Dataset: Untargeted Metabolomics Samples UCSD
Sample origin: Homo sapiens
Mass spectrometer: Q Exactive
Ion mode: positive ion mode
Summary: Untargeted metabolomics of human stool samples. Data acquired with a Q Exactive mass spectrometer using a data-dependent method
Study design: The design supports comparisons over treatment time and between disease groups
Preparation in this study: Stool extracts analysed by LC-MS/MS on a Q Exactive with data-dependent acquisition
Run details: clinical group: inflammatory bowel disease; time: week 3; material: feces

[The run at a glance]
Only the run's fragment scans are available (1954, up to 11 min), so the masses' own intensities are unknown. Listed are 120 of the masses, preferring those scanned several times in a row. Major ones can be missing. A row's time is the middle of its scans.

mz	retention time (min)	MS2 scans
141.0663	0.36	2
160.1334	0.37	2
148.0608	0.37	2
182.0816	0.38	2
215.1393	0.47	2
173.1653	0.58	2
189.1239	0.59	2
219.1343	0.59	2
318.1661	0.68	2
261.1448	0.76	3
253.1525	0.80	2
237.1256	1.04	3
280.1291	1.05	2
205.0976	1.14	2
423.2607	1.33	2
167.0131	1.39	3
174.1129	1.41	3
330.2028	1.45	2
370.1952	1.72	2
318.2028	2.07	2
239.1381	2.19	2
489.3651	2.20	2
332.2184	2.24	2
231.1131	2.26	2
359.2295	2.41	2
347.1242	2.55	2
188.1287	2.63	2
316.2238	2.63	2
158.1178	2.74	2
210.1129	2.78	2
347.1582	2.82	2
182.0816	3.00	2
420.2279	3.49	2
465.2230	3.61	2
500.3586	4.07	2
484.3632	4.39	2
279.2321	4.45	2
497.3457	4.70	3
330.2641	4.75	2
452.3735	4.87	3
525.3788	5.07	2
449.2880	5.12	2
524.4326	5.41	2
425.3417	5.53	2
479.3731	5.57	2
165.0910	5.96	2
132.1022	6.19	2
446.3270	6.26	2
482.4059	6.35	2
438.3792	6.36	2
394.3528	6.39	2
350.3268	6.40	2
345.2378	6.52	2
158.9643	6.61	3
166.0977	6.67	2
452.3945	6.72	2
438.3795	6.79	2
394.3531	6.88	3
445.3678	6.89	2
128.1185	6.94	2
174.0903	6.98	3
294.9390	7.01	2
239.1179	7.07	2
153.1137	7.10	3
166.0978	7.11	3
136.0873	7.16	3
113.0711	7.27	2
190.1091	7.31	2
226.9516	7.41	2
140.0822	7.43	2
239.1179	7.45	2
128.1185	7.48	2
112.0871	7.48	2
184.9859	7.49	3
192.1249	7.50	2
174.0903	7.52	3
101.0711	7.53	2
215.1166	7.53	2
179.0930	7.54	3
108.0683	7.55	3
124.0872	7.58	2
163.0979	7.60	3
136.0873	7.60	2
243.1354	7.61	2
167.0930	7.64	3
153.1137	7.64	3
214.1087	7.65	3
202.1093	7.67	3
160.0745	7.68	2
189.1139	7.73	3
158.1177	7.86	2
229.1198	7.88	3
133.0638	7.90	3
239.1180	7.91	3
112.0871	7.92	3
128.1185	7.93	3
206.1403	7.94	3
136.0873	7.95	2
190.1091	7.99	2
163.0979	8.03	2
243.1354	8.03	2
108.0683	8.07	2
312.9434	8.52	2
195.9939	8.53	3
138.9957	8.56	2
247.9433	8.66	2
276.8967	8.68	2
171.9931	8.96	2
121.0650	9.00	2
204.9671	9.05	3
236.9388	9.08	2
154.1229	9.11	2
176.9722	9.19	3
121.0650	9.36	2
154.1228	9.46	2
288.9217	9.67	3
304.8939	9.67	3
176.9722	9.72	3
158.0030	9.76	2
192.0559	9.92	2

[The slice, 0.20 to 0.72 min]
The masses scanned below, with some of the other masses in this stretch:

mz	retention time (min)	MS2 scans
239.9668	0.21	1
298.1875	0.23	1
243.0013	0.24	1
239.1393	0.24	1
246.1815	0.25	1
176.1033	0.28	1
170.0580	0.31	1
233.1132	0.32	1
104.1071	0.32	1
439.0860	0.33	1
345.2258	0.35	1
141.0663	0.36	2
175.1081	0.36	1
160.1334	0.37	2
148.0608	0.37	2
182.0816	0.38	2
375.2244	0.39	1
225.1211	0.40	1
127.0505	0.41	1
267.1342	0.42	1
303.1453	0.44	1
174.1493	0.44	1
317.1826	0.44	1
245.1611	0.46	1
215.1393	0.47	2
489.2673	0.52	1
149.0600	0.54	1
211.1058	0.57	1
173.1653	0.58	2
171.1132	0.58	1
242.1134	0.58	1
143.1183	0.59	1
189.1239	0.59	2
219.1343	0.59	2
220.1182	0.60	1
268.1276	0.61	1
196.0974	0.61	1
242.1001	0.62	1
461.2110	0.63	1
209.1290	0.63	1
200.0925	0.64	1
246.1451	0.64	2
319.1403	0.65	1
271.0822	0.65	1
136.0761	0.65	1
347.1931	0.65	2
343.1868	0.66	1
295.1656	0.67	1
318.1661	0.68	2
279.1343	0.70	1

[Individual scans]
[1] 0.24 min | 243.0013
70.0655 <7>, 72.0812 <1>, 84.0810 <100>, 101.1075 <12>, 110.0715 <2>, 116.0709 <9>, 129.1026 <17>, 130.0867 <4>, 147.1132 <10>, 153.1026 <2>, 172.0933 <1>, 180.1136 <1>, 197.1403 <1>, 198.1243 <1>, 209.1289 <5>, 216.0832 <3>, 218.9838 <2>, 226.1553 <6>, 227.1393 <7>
Formula: undetermined. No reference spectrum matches.

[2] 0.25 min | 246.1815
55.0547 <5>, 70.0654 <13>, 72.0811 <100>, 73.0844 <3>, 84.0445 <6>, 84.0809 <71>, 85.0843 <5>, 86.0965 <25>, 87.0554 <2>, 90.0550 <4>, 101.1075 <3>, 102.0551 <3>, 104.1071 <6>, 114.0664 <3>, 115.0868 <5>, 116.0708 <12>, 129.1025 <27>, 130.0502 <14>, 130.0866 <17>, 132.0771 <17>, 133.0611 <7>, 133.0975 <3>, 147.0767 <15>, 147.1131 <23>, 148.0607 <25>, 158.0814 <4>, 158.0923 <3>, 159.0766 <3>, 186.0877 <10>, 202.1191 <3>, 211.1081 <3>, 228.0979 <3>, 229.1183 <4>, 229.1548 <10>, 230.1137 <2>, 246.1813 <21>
Level 3: related to the [M+H]+ ion of Lysyl-Isoleucine, CCC(C)C(NC(=O)C(N)CCCCN)C(=O)O, with -CH2 (-14.0157 Da). That gives C11H23N3O3 ([M+H]+). The formula is firmer than the structure.
Peak assignments: 55.0547 C4H7+ | 70.0654 C4H8N+ | 72.0811 C4H10N+ | 84.0445 C4H6NO+ | 84.0809 C5H10N+ | 86.0965 C5H12N+ | 87.0554 C3H7N2O+ | 101.1075 C5H13N2+ | 102.0551 C4H8NO2+ | 115.0868 C5H11N2O+ | 116.0708 C5H10NO2+ | 129.1025 C6H13N2O+ | 130.0502 C5H8NO3+ | 130.0866 C6H12NO2+ | 133.0611 C4H9N2O3+ | 133.0975 C5H13N2O2+ | 147.0767 C5H11N2O3+ (C6H13N lost) | 147.1131 C6H15N2O2+ (C5H9NO lost) | 159.0766 C6H11N2O3+ (C5H13N lost) | 229.1548 C11H21N2O3+ (NH3 lost) | 246.1813 C11H24N3O3+ (precursor)

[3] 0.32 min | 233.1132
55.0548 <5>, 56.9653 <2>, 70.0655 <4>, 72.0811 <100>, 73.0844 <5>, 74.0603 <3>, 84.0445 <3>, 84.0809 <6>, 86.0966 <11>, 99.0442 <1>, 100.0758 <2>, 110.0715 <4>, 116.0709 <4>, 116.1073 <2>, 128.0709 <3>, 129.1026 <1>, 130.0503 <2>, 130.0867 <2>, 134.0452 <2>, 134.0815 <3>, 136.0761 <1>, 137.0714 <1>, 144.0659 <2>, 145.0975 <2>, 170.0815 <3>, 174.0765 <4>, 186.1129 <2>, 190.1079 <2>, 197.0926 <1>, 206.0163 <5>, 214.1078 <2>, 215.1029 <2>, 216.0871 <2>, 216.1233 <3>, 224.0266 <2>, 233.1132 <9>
Ion C9H17N2O5+, likely [M+H]+ of C9H16N2O5; structure open. Confidence 0.97.
Peak assignments: 55.0548 C4H7+ | 72.0811 C4H10N+ | 84.0809 C5H10N+ | 86.0966 C5H12N+ | 116.0709 C5H10NO2+ | 174.0765 C7H12NO4+ (C2H5NO lost) | 233.1132 C9H17N2O5+ (precursor)

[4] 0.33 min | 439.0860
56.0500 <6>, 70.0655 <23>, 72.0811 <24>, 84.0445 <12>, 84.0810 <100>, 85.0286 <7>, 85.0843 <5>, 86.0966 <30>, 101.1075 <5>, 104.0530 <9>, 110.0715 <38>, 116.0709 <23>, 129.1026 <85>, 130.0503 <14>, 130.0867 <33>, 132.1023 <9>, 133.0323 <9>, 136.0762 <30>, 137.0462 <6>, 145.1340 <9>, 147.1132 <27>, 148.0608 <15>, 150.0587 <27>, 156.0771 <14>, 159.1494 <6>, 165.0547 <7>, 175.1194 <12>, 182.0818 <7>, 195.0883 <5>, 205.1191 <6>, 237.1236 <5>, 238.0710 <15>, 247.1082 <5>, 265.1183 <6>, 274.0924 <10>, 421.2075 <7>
By mass alone: 159.1494 C8H19N2O+, 156.0771 C6H10N3O2+, 148.0608 C5H10NO4+, 147.1132 C6H15N2O2+, 145.1340 C7H17N2O+, 137.0462 C5H5N4O+, 136.0762 C8H10NO+, 132.1023 C6H14NO2+, 130.0867 C6H12NO2+, 130.0503 C5H8NO3+, 129.1026 C6H13N2O+, 116.0709 C5H10NO2+, 110.0715 C5H8N3+, 101.1075 C5H13N2+, 86.0966 C5H12N+, 85.0286 C4H5O2+, 84.0810 C5H10N+, 84.0445 C4H6NO+, 72.0811 C4H10N+, 70.0655 C4H8N+, 56.0500 C3H6N+. Often a marker: 136.0762 (tyrosine immonium), 110.0715 (histidine immonium), 86.0966 (leucine or isoleucine immonium); isomers are possible. Candidate ion formulas, none certain: C16H19N6O5S2+ 0.30. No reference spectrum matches.

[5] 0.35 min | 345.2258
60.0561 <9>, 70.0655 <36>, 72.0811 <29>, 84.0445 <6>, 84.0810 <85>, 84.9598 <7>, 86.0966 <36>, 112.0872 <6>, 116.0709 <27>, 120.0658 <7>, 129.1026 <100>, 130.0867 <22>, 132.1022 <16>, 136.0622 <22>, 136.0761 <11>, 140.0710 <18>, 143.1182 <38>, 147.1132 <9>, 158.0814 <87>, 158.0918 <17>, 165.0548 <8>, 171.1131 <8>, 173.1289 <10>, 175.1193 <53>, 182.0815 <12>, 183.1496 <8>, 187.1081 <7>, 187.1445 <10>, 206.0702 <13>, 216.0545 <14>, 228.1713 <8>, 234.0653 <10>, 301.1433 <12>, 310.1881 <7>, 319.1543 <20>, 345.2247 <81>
By mass alone: 173.1289 C8H17N2O2+, 171.1131 C8H15N2O2+, 147.1132 C6H15N2O2+, 143.1182 C7H15N2O+, 140.0710 C7H10NO2+, 136.0761 C8H10NO+, 136.0622 C5H6N5+, 132.1022 C6H14NO2+, 130.0867 C6H12NO2+, 129.1026 C6H13N2O+, 120.0658 C4H10NO3+, 116.0709 C5H10NO2+, 112.0872 C5H10N3+, 86.0966 C5H12N+, 84.0810 C5H10N+, 84.0445 C4H6NO+, 72.0811 C4H10N+, 70.0655 C4H8N+. Often a marker: 136.0622 (protonated adenine), 86.0966 (leucine or isoleucine immonium), 84.0810 (lysine or pipecolate immonium); isomers are possible. Formula: undetermined. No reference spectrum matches. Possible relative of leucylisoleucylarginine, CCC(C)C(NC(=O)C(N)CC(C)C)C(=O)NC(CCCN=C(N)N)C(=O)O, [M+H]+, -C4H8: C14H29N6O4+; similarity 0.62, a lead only.

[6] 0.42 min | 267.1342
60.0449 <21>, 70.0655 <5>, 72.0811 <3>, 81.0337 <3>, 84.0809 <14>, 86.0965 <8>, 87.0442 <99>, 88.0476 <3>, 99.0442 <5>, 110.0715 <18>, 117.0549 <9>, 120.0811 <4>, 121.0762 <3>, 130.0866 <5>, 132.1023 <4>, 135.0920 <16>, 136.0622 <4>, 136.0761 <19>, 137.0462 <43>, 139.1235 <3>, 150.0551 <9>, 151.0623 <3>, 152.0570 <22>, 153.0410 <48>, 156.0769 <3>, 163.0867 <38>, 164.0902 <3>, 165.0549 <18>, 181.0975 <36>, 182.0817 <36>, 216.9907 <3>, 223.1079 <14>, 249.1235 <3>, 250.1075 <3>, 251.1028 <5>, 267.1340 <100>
Ion C13H19N2O4+, likely [M+H]+ of C13H18N2O4; structure open. Confidence 0.78.
Peak assignments: 60.0449 C2H6NO+ | 70.0655 C4H8N+ | 84.0809 C5H10N+ | 86.0965 C5H12N+ | 87.0442 C4H7O2+ | 99.0442 C5H7O2+ | 117.0549 C5H9O3+ | 120.0811 C8H10N+ | 130.0866 C6H12NO2+ | 132.1023 C6H14NO2+ | 135.0920 C8H11N2+ | 136.0761 C8H10NO+ | 150.0551 C8H8NO2+ | 163.0867 C9H11N2O+ | 165.0549 C9H9O3+ | 181.0975 C9H13N2O2+ (C4H6O2 lost) | 182.0817 C9H12NO3+ (C4H7NO lost) | 223.1079 C11H15N2O3+ (C2H4O lost) | 251.1028 C12H15N2O4+ (CH4 lost) | 267.1340 C13H19N2O4+ (precursor)
Ranked candidates for C13H18N2O4 [M+H]+: 2-(4-aminobutanoylamino)-3-(4-hydroxyphenyl)propanoic acid, NCCCC(=O)NC(Cc1ccc(O)cc1)C(=O)O (0.13) | 2-(2-aminobutanoylamino)-3-(4-hydroxyphenyl)propanoic acid, CCC(N)C(=O)NC(Cc1ccc(O)cc1)C(=O)O (0.03) | none of these (0.84)

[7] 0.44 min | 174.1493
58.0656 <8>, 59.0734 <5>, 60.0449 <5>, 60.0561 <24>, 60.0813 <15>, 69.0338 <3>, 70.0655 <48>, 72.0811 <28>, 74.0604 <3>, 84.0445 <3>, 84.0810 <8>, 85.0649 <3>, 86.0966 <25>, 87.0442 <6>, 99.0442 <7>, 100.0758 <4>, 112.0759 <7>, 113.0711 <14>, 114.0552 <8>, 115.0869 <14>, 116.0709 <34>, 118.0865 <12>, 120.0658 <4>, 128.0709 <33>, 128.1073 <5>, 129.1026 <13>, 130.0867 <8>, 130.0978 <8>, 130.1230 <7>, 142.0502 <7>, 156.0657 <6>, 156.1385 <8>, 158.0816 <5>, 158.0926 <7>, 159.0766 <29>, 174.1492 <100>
Composition C9H20NO2+; not identified further. Confidence 0.95.
Peak assignments: 58.0656 C3H8N+ | 60.0449 C2H6NO+ | 60.0813 C3H10N+ | 69.0338 C4H5O+ | 70.0655 C4H8N+ | 72.0811 C4H10N+ | 74.0604 C3H8NO+ | 84.0445 C4H6NO+ | 84.0810 C5H10N+ (C4H10O2 lost) | 85.0649 C5H9O+ (C4H11NO lost) | 86.0966 C5H12N+ (C4H8O2 lost) | 87.0442 C4H7O2+ (C5H13N lost) | 100.0758 C5H10NO+ (C4H10O lost) | 112.0759 C6H10NO+ | 116.0709 C5H10NO2+ (C4H10 lost) | 118.0865 C5H12NO2+ (C4H8 lost) | 128.1073 C7H14NO+ (C2H6O lost) | 130.0867 C6H12NO2+ (C3H8 lost) | 130.1230 C7H16NO+ (C2H4O lost) | 156.1385 C9H18NO+ (H2O lost) | 174.1492 C9H20NO2+ (precursor)

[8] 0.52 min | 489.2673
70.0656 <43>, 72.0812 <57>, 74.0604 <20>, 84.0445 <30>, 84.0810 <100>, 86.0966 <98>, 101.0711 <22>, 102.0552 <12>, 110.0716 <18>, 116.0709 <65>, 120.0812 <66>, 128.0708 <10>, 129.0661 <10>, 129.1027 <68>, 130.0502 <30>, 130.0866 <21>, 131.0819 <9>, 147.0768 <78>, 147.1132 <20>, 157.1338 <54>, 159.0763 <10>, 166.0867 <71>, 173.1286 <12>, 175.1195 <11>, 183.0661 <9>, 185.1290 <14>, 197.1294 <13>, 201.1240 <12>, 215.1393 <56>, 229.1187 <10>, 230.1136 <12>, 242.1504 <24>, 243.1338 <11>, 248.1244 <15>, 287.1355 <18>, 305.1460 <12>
By mass alone: 173.1286 C8H17N2O2+, 166.0867 C9H12NO2+, 159.0763 C6H11N2O3+, 157.1338 C8H17N2O+, 147.1132 C6H15N2O2+, 147.0768 C5H11N2O3+, 131.0819 C5H11N2O2+, 130.0866 C6H12NO2+, 130.0502 C5H8NO3+, 129.1027 C6H13N2O+, 129.0661 C5H9N2O2+, 128.0708 C6H10NO2+, 120.0812 C8H10N+, 116.0709 C5H10NO2+, 110.0716 C5H8N3+, 102.0552 C4H8NO2+, 101.0711 C4H9N2O+, 86.0966 C5H12N+, 84.0810 C5H10N+, 84.0445 C4H6NO+, 74.0604 C3H8NO+, 72.0812 C4H10N+, 70.0656 C4H8N+. Often a marker: 120.0812 (phenylalanine immonium), 110.0716 (histidine immonium), 86.0966 (leucine or isoleucine immonium); isomers are possible. Formula: undetermined. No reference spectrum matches.

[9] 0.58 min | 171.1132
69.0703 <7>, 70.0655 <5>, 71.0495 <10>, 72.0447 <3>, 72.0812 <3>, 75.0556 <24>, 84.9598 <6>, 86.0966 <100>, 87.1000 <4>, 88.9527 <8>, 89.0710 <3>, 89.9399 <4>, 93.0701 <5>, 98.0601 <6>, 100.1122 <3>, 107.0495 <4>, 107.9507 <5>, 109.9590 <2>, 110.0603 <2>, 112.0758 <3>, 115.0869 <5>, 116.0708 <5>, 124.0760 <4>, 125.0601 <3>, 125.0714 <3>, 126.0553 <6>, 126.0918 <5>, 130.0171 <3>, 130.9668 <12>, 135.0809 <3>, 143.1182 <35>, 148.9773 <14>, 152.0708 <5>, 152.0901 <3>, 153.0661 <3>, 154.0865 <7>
Ion C8H15N2O2+, likely [M+H]+ of C8H14N2O2; structure open. Confidence 0.79.
Peak assignments: 69.0703 C5H9+ | 70.0655 C4H8N+ | 71.0495 C4H7O+ | 75.0556 C2H7N2O+ (C6H8O lost) | 86.0966 C5H12N+ (C3H3NO2 lost) | 93.0701 C7H9+ (CH6N2O2 lost) | 98.0601 C5H8NO+ (C3H7NO lost) | 115.0869 C5H11N2O+ (C3H4O lost) | 116.0708 C5H10NO2+ (C3H5N lost) | 126.0553 C6H8NO2+ (C2H7N lost) | 126.0918 C7H12NO+ (CH3NO lost) | 143.1182 C7H15N2O+ (CO lost) | 154.0865 C8H12NO2+ (NH3 lost)

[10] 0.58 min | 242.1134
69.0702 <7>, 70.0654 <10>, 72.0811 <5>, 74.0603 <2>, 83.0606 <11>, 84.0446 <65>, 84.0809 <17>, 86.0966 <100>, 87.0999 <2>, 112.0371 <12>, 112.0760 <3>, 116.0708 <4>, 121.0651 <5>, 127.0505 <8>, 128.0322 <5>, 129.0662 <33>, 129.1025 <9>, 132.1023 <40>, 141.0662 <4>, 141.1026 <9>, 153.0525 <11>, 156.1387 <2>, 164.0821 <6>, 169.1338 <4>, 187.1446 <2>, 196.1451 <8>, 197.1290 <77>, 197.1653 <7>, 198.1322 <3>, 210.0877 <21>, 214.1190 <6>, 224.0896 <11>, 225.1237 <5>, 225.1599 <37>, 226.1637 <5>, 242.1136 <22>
Ion C10H16N3O4+, likely [M+H]+ of C10H15N3O4; structure open. This scan alone may not settle the call. Confidence 0.72.
Peak assignments: 69.0702 C5H9+ | 70.0654 C4H8N+ | 72.0811 C4H10N+ | 83.0606 C4H7N2+ | 84.0446 C4H6NO+ | 84.0809 C5H10N+ | 86.0966 C5H12N+ | 121.0651 C8H9O+ | 127.0505 C5H7N2O2+ | 129.0662 C5H9N2O2+ | 129.1025 C6H13N2O+ | 132.1023 C6H14NO2+ | 141.1026 C7H13N2O+ | 164.0821 C8H10N3O+ (C2H6O3 lost) | 210.0877 C9H12N3O3+ (CH4O lost) | 214.1190 C9H16N3O3+ (CO lost) | 242.1136 C10H16N3O4+ (precursor)

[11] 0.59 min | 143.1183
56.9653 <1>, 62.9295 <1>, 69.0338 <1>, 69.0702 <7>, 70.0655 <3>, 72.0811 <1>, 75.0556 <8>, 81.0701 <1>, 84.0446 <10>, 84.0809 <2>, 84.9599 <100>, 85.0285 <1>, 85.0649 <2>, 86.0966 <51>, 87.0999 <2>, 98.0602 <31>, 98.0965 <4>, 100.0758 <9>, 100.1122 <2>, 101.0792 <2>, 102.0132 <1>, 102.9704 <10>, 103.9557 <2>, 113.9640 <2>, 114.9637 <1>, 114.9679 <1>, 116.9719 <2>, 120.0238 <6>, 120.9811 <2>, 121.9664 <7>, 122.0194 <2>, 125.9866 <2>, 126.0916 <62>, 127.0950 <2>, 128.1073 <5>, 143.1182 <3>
Ion formula probably C7H15N2O+. Confidence 0.81.
Peak assignments: 69.0702 C5H9+ (C2H6N2O lost) | 75.0556 C2H7N2O+ (C5H8 lost) | 84.0446 C4H6NO+ (C3H9N lost) | 86.0966 C5H12N+ (C2H3NO lost) | 98.0602 C5H8NO+ (C2H7N lost) | 98.0965 C6H12N+ (CH3NO lost) | 100.0758 C5H10NO+ (C2H5N lost) | 126.0916 C7H12NO+ (NH3 lost) | 143.1182 C7H15N2O+ (precursor)

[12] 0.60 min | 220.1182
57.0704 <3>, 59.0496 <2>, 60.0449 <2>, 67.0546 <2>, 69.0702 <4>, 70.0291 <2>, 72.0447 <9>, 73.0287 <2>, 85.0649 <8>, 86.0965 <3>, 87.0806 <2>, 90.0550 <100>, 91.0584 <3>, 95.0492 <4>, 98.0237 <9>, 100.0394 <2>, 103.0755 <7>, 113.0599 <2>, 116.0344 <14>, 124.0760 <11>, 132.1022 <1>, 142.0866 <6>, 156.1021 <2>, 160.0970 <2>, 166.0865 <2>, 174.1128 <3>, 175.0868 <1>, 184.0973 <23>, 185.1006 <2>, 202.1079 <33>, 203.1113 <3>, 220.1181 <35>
Neutral formula C9H17NO5 ([M+H]+); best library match pantothenic acid, SMILES CC(C)(CO)C(O)C(=O)NCCC(=O)O. Class: Organic oxygen compounds / Organooxygen compounds.
Peak assignments: 57.0704 C4H9+ | 59.0496 C3H7O+ | 67.0546 C5H7+ | 69.0702 C5H9+ | 70.0291 C3H4NO+ | 72.0447 C3H6NO+ | 73.0287 C3H5O2+ | 85.0649 C5H9O+ | 86.0965 C5H12N+ | 87.0806 C5H11O+ | 90.0550 C3H8NO2+ | 95.0492 C6H7O+ | 98.0237 C4H4NO2+ | 100.0394 C4H6NO2+ | 103.0755 C5H11O2+ from *C(O)C(C)(C)CO | 113.0599 C6H9O2+ | 116.0344 C4H6NO3+ from *C(=O)NCCC(=O)O | 124.0760 C7H10NO+ | 142.0866 C7H12NO2+ (C2H6O3 lost) | 156.1021 C8H14NO2+ (CH2O2 + H2O lost) | 160.0970 C7H14NO3+ from *CNC(=O)C(O)C(C)(C)CO | 166.0865 C9H12NO2+ (3 H2O lost) | 174.1128 C8H16NO3+ (CH2O2 lost) | 184.0973 C9H14NO3+ (2 H2O lost) | 202.1079 C9H16NO4+ (H2O lost) | 220.1181 C9H18NO5+ (precursor)

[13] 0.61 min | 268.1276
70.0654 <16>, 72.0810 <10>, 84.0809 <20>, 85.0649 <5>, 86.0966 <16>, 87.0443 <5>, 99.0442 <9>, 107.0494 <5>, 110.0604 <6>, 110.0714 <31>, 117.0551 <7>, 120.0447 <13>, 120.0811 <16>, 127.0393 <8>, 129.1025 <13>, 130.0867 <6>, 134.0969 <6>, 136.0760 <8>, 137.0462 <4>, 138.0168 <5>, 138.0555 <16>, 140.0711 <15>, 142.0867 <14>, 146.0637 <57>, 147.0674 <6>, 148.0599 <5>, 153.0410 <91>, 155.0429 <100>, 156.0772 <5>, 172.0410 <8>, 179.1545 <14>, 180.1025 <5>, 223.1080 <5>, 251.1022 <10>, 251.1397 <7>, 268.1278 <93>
Ion C10H19N3NaO4+, likely [M+Na]+ of C10H19N3O4; structure open. Confidence 0.80. Likely class: Carboxylic acids and derivatives. This ion alone may not settle the call.
Peak assignments: 70.0654 C4H8N+ | 72.0810 C4H10N+ | 84.0809 C5H10N+ | 85.0649 C5H9O+ | 86.0966 C5H12N+ | 87.0443 C4H7O2+ | 99.0442 C5H7O2+ | 107.0494 C7H7O+ | 110.0604 C6H8NO+ | 110.0714 C5H8N3+ | 117.0551 C5H9O3+ | 120.0447 C7H6NO+ | 120.0811 C8H10N+ | 127.0393 C6H7O3+ | 129.1025 C6H13N2O+ | 130.0867 C6H12NO2+ | 134.0969 C9H12N+ | 136.0760 C8H10NO+ | 138.0168 C4H5NNaO3+ | 138.0555 C7H8NO2+ | 140.0711 C7H10NO2+ | 142.0867 C7H12NO2+ | 148.0599 C5H10NO4+ | 155.0429 C4H8N2NaO3+ | 156.0772 C6H10N3O2+ | 180.1025 C10H14NO2+ | 268.1278 C10H19N3NaO4+ (precursor)

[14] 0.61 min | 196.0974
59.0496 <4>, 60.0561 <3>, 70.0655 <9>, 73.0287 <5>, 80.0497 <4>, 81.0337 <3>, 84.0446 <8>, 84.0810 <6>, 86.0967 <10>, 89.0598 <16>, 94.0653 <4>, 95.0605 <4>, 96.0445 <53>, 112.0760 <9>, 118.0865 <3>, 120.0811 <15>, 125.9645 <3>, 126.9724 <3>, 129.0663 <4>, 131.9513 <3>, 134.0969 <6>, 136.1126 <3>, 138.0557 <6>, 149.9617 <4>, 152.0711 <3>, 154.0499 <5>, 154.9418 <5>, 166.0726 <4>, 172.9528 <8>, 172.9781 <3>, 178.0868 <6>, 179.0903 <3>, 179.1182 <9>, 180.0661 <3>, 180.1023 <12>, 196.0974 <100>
Composition C10H14NO3+; not identified further. This scan alone may not settle the call. Confidence 0.95.
Peak assignments: 59.0496 C3H7O+ | 70.0655 C4H8N+ | 73.0287 C3H5O2+ | 80.0497 C5H6N+ | 81.0337 C5H5O+ | 84.0446 C4H6NO+ | 84.0810 C5H10N+ | 89.0598 C4H9O2+ | 94.0653 C6H8N+ | 96.0445 C5H6NO+ | 112.0760 C6H10NO+ (C4H4O2 lost) | 120.0811 C8H10N+ (C2H4O3 lost) | 134.0969 C9H12N+ (CH2O3 lost) | 138.0557 C7H8NO2+ (C3H6O lost) | 152.0711 C8H10NO2+ (C2H4O lost) | 154.0499 C7H8NO3+ (C3H6 lost) | 178.0868 C10H12NO2+ (H2O lost) | 180.0661 C9H10NO3+ (CH4 lost) | 196.0974 C10H14NO3+ (precursor)

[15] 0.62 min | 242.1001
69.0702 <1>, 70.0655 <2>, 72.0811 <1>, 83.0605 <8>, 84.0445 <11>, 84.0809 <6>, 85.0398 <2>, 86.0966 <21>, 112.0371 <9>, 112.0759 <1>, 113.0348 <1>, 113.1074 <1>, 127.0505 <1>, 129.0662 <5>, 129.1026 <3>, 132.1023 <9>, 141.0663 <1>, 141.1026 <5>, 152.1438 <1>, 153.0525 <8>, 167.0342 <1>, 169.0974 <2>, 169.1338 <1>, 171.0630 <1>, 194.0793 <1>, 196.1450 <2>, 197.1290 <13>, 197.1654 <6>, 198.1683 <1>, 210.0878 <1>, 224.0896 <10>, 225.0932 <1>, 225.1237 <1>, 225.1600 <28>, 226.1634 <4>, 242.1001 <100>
Comes out with scan 12, and the two masses fit one molecule, C9H17NO5, as [M+H]+ there and [M+Na]+ here. That would make the ion C9H17NNaO5+.
Peak assignments: 70.0655 C4H8N+ | 72.0811 C4H10N+ | 84.0445 C4H6NO+ | 84.0809 C5H10N+ | 86.0966 C5H12N+ | 112.0371 C3H7NNaO2+ | 112.0759 C6H10NO+ | 132.1023 C6H14NO2+ | 153.0525 C6H10NaO3+ (C3H7NO2 lost) | 224.0896 C9H15NNaO4+ (H2O lost) | 242.1001 C9H17NNaO5+ (precursor)

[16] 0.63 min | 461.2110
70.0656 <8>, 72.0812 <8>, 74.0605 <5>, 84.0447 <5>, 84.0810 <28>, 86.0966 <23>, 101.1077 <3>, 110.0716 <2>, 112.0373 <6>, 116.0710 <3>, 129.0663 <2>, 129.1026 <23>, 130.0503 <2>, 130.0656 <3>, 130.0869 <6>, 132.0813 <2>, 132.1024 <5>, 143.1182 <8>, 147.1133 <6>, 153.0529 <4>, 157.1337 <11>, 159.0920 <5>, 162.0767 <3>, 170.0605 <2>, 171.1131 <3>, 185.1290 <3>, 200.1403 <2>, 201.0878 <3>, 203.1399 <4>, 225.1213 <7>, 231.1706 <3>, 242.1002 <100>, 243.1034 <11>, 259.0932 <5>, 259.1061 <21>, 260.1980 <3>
Elutes with scan 12, and the two masses fit one molecule, C9H17NO5, as [M+H]+ there and [2M+Na]+ here. So this ion is probably C18H34N2NaO10+.
Peak assignments: 70.0656 C4H8N+ | 72.0812 C4H10N+ | 74.0605 C3H8NO+ | 84.0447 C4H6NO+ | 84.0810 C5H10N+ | 86.0966 C5H12N+ | 112.0373 C3H7NNaO2+ | 129.1026 C6H13N2O+ | 130.0869 C6H12NO2+ | 132.1024 C6H14NO2+ | 143.1182 C7H15N2O+ | 147.1133 C6H15N2O2+ | 157.1337 C8H17N2O+ | 159.0920 C10H11N2+ | 225.1213 C9H18N2NaO3+ | 242.1002 C9H17NNaO5+ | 259.0932 C10H15N2O6+ | 259.1061 C11H17NO6+•

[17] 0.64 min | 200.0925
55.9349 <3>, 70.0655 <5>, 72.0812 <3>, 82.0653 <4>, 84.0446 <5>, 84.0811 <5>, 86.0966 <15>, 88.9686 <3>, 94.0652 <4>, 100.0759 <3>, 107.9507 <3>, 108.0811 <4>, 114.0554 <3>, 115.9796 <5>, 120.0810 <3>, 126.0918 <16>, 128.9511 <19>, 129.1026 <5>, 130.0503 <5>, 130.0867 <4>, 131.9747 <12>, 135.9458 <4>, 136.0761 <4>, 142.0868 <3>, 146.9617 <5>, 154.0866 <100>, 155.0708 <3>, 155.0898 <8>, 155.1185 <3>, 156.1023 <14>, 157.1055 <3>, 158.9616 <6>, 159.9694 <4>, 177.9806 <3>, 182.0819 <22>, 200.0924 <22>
Ion formula probably C9H14NO4+. Confidence 0.88. Likely class: Carboxylic acids and derivatives.
Peak assignments: 70.0655 C4H8N+ | 84.0446 C4H6NO+ | 84.0811 C5H10N+ | 86.0966 C5H12N+ | 94.0652 C6H8N+ | 126.0918 C7H12NO+ (C2H2O3 lost) | 130.0503 C5H8NO3+ (C4H6O lost) | 130.0867 C6H12NO2+ (C3H2O2 lost) | 136.0761 C8H10NO+ (CH2O2 + H2O lost) | 154.0866 C8H12NO2+ (CH2O2 lost) | 156.1023 C8H14NO2+ (CO2 lost) | 182.0819 C9H12NO3+ (H2O lost) | 200.0924 C9H14NO4+ (precursor)

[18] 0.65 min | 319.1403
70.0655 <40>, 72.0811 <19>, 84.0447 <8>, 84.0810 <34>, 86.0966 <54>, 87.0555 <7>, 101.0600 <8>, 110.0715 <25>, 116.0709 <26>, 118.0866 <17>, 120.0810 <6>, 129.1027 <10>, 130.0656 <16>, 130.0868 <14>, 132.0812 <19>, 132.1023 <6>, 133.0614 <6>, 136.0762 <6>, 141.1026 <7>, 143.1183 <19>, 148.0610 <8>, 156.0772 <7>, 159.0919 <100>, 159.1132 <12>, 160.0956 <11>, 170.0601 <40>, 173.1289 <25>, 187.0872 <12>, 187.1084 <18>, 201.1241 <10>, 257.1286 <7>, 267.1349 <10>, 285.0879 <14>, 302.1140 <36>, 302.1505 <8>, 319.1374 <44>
[M+H]+ of C15H18N4O4; a weak lead is Trp-Asn, NC(=O)CC(NC(=O)C(N)Cc1c[nH]c2ccccc12)C(=O)O or something close to it. Confidence 0.67. Likely class: Carboxylic acids and derivatives.
Peak assignments: 70.0655 C4H8N+ | 72.0811 C4H10N+ | 84.0447 C4H6NO+ | 84.0810 C5H10N+ | 86.0966 C5H12N+ | 87.0555 C3H7N2O+ | 101.0600 C5H9O2+ | 110.0715 C5H8N3+ | 116.0709 C5H10NO2+ | 118.0866 C5H12NO2+ | 120.0810 C8H10N+ | 129.1027 C6H13N2O+ | 130.0656 C9H8N+ | 130.0868 C6H12NO2+ | 132.0812 C9H10N+ | 132.1023 C6H14NO2+ | 133.0614 C4H9N2O3+ | 136.0762 C8H10NO+ | 141.1026 C7H13N2O+ | 143.1183 C7H15N2O+ | 148.0610 C5H10NO4+ | 156.0772 C6H10N3O2+ | 159.0919 C10H11N2+ | 159.1132 C7H15N2O2+ | 170.0601 C11H8NO+ | 187.0872 C11H11N2O+ | 187.1084 C8H15N2O3+ | 302.1140 C15H16N3O4+ (NH3 lost) | 319.1374 C15H19N4O4+ (precursor)

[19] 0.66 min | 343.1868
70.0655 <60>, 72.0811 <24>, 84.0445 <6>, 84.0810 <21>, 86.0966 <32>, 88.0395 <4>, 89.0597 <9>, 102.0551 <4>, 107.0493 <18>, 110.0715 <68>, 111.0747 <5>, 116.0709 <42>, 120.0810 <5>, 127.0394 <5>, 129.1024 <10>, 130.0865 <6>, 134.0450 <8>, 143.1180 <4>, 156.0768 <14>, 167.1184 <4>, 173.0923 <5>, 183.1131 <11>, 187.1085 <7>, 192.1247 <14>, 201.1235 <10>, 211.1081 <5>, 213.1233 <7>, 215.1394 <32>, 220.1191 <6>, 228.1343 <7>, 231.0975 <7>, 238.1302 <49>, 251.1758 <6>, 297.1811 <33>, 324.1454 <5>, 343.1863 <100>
Ion formula probably C16H27N2O6+. Confidence 0.59.
Peak assignments: 70.0655 C4H8N+ | 72.0811 C4H10N+ | 84.0445 C4H6NO+ | 84.0810 C5H10N+ | 86.0966 C5H12N+ | 88.0395 C3H6NO2+ | 89.0597 C4H9O2+ | 102.0551 C4H8NO2+ | 107.0493 C7H7O+ | 116.0709 C5H10NO2+ | 120.0810 C8H10N+ | 127.0394 C6H7O3+ | 129.1024 C6H13N2O+ | 130.0865 C6H12NO2+ | 134.0450 C4H8NO4+ | 143.1180 C7H15N2O+ | 167.1184 C9H15N2O+ | 173.0923 C7H13N2O3+ | 183.1131 C9H15N2O2+ | 187.1085 C8H15N2O3+ | 201.1235 C9H17N2O3+ | 211.1081 C10H15N2O3+ | 213.1233 C10H17N2O3+ | 215.1394 C10H19N2O3+ | 220.1191 C9H18NO5+ | 231.0975 C9H15N2O5+ | 251.1758 C14H23N2O2+ (C2H4O4 lost) | 297.1811 C15H25N2O4+ (CH2O2 lost) | 343.1863 C16H27N2O6+ (precursor)

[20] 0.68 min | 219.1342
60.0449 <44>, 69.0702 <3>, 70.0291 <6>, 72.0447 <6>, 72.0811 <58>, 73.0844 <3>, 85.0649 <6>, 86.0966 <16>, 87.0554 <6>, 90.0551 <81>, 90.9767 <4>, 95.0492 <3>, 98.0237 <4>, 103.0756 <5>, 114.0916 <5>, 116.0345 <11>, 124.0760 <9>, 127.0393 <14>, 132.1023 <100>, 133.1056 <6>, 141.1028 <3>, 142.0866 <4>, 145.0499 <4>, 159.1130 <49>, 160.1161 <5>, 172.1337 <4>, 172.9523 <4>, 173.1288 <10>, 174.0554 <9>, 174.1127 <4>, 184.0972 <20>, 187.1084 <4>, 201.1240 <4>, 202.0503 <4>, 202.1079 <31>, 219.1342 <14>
[M+H]+ of C9H18N2O4; a weak lead is Ser-Ile, CCC(C)C(NC(=O)C(N)CO)C(=O)O or something close to it. Confidence 0.50. Likely class: Carboxylic acids and derivatives.
Peak assignments: 60.0449 C2H6NO+ | 70.0291 C3H4NO+ | 72.0447 C3H6NO+ | 72.0811 C4H10N+ | 85.0649 C5H9O+ | 86.0966 C5H12N+ | 87.0554 C3H7N2O+ | 90.0551 C3H8NO2+ | 98.0237 C4H4NO2+ | 103.0756 C5H11O2+ | 114.0916 C6H12NO+ | 116.0345 C4H6NO3+ | 124.0760 C7H10NO+ | 127.0393 C6H7O3+ | 132.1023 C6H14NO2+ (C3H5NO2 lost) | 159.1130 C7H15N2O2+ (C2H4O2 lost) | 173.1288 C8H17N2O2+ (CH2O2 lost) | 184.0972 C9H14NO3+ (H2O + NH3 lost) | 201.1240 C9H17N2O3+ (H2O lost) | 202.1079 C9H16NO4+ (NH3 lost) | 219.1342 C9H19N2O4+ (precursor)

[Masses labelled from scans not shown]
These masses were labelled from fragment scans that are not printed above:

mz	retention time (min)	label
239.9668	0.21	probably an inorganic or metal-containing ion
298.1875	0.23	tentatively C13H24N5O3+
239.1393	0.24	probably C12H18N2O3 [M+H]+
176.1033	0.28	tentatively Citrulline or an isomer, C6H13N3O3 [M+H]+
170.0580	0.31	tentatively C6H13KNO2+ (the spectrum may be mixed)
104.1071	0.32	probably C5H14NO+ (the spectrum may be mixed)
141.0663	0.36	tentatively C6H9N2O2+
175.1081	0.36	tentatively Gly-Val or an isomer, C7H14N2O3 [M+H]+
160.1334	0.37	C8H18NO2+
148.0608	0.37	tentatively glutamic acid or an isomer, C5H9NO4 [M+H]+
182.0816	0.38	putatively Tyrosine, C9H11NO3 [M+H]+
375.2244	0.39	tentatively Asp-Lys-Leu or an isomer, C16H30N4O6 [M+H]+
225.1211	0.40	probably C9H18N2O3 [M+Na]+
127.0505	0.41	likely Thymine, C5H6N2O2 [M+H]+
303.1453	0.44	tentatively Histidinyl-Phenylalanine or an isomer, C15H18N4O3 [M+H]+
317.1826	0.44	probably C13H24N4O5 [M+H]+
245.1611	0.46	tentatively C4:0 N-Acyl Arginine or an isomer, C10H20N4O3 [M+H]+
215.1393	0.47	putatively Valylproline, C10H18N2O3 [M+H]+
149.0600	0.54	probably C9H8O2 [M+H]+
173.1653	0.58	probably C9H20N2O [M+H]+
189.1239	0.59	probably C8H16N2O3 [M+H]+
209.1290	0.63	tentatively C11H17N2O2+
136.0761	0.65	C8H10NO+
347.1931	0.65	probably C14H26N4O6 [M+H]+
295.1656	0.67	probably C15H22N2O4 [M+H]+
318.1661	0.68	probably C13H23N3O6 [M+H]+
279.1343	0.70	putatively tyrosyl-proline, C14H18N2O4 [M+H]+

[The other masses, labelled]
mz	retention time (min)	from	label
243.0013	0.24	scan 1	no label
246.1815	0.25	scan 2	probably C11H23N3O3 [M+H]+
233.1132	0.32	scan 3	probably C9H16N2O5 [M+H]+
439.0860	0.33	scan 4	no label
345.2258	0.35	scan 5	no label
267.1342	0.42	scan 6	probably C13H18N2O4 [M+H]+
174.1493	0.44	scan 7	C9H20NO2+
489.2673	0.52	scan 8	no label
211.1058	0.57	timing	probably [M+Na]+ of the molecule that gives 189.1239 (C8H16N2O3)
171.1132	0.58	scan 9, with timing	probably [M+H-H2O]+ of the molecule that gives 189.1239 (C8H16N2O3)
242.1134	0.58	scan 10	probably C10H15N3O4 [M+H]+
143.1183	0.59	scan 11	tentatively C7H15N2O+
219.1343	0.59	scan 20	tentatively Ser-Ile or an isomer, C9H18N2O4 [M+H]+
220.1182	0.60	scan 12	putatively pantothenic acid, C9H17NO5 [M+H]+
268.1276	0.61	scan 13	probably C10H19N3O4 [M+Na]+
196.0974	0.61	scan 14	probably C10H14NO3+
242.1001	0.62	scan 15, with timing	probably [M+Na]+ of the molecule that gives 220.1182 (putatively pantothenic acid)
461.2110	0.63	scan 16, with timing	probably [2M+Na]+ of the molecule that gives 220.1182 (putatively pantothenic acid)
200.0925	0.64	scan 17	tentatively C9H14NO4+
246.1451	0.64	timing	probably [M+H]+ of the molecule that gives 268.1276 (C10H19N3O4)
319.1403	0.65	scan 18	tentatively Trp-Asn or an isomer, C15H18N4O4 [M+H]+
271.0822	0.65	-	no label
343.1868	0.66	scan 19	tentatively C16H27N2O6+

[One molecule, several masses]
- At 0.59 min, 3 masses probably come from one molecule, C8H16N2O3: 189.1239 [M+H]+, 211.1058 [M+Na]+ and 171.1132 [M+H-H2O]+.
- At 0.60 min, 3 masses probably come from one molecule, putatively pantothenic acid (C9H17NO5): 220.1182 [M+H]+, 242.1001 [M+Na]+ and 461.2110 [2M+Na]+.
- At 0.61 min, 2 masses probably come from one molecule, C10H19N3O4: 268.1276 [M+Na]+ and 246.1451 [M+H]+.